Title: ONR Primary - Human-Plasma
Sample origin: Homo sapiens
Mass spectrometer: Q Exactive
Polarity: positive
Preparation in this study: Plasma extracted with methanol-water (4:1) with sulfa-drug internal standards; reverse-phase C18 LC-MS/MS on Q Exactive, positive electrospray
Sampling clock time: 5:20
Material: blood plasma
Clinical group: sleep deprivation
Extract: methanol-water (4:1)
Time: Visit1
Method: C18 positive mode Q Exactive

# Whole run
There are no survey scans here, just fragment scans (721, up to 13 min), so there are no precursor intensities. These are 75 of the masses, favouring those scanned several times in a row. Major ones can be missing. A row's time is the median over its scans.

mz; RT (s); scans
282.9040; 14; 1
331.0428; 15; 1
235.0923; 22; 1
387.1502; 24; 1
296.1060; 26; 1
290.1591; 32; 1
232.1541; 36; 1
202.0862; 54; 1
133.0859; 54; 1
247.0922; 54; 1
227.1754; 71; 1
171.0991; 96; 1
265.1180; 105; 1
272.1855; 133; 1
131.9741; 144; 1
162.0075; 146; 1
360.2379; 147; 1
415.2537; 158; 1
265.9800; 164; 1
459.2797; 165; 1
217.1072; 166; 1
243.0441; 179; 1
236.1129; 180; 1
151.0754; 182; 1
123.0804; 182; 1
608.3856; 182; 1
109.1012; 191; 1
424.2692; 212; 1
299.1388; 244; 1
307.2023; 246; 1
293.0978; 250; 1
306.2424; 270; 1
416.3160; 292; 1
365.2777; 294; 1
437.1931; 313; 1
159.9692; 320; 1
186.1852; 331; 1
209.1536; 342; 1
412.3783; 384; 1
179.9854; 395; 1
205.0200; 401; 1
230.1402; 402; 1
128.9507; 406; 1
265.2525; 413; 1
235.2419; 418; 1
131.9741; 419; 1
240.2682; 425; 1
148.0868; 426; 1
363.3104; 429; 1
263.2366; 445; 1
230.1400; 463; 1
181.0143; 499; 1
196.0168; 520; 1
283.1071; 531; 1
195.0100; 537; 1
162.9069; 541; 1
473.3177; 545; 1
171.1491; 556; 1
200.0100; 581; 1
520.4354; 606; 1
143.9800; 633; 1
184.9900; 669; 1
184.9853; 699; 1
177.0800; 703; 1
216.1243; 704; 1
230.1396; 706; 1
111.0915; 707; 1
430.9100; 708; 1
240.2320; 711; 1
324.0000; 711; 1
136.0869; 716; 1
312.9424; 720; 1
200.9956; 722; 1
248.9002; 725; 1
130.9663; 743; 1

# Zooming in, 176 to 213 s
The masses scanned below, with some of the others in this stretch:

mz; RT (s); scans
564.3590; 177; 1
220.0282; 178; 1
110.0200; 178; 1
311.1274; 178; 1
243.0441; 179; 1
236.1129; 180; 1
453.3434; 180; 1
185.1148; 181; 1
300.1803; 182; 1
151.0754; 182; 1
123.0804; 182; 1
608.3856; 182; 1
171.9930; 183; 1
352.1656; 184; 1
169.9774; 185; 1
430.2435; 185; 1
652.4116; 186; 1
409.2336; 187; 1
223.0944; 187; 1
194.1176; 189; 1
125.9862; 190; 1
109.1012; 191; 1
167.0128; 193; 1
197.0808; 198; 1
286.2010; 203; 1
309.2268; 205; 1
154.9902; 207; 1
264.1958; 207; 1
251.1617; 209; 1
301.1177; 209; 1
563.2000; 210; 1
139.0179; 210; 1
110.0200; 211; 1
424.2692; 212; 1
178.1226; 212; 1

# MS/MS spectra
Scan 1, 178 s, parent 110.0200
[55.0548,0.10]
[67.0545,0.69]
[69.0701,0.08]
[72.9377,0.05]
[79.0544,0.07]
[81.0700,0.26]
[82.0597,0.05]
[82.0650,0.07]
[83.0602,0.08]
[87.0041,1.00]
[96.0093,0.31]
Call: Unassigned.

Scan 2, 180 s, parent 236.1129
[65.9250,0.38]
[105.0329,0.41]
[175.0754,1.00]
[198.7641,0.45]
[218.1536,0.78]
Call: Best ion formula, uncertain: C9H18NO6+. A better scan would help confirm this.

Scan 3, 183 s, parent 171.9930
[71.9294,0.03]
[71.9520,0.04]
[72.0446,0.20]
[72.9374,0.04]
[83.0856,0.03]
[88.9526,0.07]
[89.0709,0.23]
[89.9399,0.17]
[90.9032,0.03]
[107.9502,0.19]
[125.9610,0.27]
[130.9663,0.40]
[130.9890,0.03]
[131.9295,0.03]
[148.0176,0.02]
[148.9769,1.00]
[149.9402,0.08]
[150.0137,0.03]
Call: Reads as inorganic or metal-containing ion.

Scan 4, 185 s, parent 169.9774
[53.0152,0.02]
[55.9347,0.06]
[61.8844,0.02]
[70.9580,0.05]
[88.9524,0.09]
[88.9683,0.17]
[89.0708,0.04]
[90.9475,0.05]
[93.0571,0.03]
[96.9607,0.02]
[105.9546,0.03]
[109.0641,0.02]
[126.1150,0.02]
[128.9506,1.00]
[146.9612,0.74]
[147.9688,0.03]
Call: Reads as inorganic or metal-containing ion.

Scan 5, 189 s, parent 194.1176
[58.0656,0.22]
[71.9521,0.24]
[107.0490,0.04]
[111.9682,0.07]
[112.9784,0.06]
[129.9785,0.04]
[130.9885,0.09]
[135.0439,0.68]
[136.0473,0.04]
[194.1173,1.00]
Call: C11H16NO2+; most likely C11H16NO2 as [M]+. No structure assigned.
Peak formulas, by exact mass: 58.0656 = C3H8N+ loss of C8H8O2; 107.0490 = C7H7O+ loss of C4H9NO; 135.0439 = C8H7O2+ loss of C3H9N; 194.1173 = precursor
Chance of each structure for C11H16NO2 [M]+: (4-carboxyphenyl)methyl-trimethylazanium, C[N+](C)(C)Cc1ccc(C(=O)O)cc1 (0.48); (3-carboxyphenyl)methyl-trimethylazanium, C[N+](C)(C)Cc1cccc(C(=O)O)c1 (0.03); other (0.49)

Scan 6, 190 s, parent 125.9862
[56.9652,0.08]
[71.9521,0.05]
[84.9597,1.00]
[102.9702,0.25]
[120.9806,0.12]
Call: Probably not a sample metabolite as such: calcium adduct ion, CaC3H4NO2+.

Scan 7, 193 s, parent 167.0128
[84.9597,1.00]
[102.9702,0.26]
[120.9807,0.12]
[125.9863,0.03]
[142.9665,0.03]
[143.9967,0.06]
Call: Reads as inorganic or metal-containing ion.

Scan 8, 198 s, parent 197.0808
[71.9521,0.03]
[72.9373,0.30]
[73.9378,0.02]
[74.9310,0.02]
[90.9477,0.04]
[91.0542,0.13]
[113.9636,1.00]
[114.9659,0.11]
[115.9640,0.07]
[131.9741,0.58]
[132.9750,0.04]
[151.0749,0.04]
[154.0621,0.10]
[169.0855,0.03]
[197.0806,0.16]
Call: C10H13O4+; most likely C10H12O4 as [M+H]+. No structure assigned. Some main peaks are unassigned, so the spectrum may be mixed.

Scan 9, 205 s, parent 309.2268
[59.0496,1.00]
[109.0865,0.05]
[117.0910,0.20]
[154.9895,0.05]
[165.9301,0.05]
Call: [M+H]+ of C15H32O6; best candidate, uncertain: PPG (5), CC(O)COC(C)COC(C)COC(C)COC(C)CO.
Peak formulas, by exact mass: 59.0496 = C3H7O+; 117.0910 = C6H13O2+ loss of C9H20O4
Chance of each structure for C15H32O6 [M+H]+: PPG (5), CC(O)COC(C)COC(C)COC(C)COC(C)CO (0.65); CC(O)COC(C)COCC(C)OCC(C)OCC(C)O (0.13); CC(O)COCC(C)OC(C)COCC(C)OC(C)CO (0.05); other (0.17)

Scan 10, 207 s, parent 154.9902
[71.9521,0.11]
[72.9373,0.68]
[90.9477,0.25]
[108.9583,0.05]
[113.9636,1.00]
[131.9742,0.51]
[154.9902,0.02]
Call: Reads as inorganic or metal-containing ion.

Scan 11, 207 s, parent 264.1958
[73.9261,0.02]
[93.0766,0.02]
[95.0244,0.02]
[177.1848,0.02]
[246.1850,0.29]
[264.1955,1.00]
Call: C16H26NO2+; most likely C16H25NO2 as [M+H]+. No structure assigned.
Peak formulas, by exact mass: 246.1850 = C16H24NO+ loss of H2O; 264.1955 = precursor
Chance of each structure for C16H25NO2 [M+H]+: Fawcettimine, CC1CC2CC(=O)C3CCCN4CCCC23C4(O)C1 (0.33); Lycodoline, CC1CC2CC(=O)C3CCCN4CCCC2(O)C34C1 (0.16); Annofoline, CC1CC23C4CCCN2CCCC3C(CC4O)C1=O (0.06); other (0.45)

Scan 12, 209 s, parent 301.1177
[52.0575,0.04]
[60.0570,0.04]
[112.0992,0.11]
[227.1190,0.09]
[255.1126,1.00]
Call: C16H17N2O4+; most likely C16H16N2O4 as [M+H]+. No structure assigned.
Peak formulas, by exact mass: 255.1126 = C15H15N2O2+ loss of CH2O2

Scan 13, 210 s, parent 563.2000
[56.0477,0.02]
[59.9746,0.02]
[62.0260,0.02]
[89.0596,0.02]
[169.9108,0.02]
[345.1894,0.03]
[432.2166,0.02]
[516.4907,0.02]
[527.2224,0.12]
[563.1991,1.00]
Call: Precursor loses HCl to 527.2224. Fragments with one fitting formula: 89.0596 C4H9O2+. Often a marker: 89.0596 (polyethylene glycol unit); isomers are possible.

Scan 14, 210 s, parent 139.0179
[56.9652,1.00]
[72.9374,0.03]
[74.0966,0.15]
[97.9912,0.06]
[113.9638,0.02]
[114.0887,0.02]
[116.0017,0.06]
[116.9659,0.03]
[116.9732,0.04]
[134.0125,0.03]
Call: Reads as inorganic or metal-containing ion.

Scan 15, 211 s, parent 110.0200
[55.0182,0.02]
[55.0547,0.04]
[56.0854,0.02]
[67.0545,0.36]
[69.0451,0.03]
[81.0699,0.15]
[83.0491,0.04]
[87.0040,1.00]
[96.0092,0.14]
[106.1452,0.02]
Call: Reads as inorganic or metal-containing ion. A better scan would help confirm this.

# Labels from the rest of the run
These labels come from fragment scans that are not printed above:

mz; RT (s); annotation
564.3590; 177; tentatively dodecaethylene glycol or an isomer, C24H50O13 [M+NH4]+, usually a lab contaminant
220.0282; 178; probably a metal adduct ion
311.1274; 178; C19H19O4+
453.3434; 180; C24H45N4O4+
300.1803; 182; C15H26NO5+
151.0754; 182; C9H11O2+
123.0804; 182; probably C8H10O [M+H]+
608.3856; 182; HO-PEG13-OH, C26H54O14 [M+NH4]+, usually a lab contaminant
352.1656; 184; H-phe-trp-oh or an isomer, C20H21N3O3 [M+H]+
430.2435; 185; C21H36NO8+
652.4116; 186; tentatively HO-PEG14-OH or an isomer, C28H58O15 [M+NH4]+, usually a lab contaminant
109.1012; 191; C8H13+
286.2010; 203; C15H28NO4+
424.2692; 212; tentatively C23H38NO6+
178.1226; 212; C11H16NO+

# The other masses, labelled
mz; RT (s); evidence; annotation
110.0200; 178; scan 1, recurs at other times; unknown (perhaps background, or a peak's tail)
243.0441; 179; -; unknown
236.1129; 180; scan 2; tentatively C9H18NO6+
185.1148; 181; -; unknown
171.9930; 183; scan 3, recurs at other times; probably an inorganic or metal-containing ion (perhaps background, or a peak's tail)
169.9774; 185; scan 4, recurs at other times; probably an inorganic or metal-containing ion (perhaps background, or a peak's tail)
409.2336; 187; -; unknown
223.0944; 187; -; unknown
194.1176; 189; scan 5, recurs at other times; probably C11H16NO2 [M]+ (perhaps background, or a peak's tail)
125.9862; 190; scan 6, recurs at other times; probably a calcium adduct ion (perhaps background, or a peak's tail)
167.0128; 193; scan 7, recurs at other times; probably an inorganic or metal-containing ion (perhaps background, or a peak's tail)
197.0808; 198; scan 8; probably C10H12O4 [M+H]+ (the spectrum may be mixed)
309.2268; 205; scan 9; tentatively PPG (5), C15H32O6 [M+H]+, usually a lab contaminant
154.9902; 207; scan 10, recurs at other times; probably an inorganic or metal-containing ion (perhaps background, or a peak's tail)
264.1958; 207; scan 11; probably C16H25NO2 [M+H]+
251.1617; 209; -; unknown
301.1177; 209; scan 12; probably C16H16N2O4 [M+H]+
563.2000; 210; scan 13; unknown
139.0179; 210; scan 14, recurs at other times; probably an inorganic or metal-containing ion (perhaps background, or a peak's tail)
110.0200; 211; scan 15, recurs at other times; probably an inorganic or metal-containing ion (perhaps background, or a peak's tail)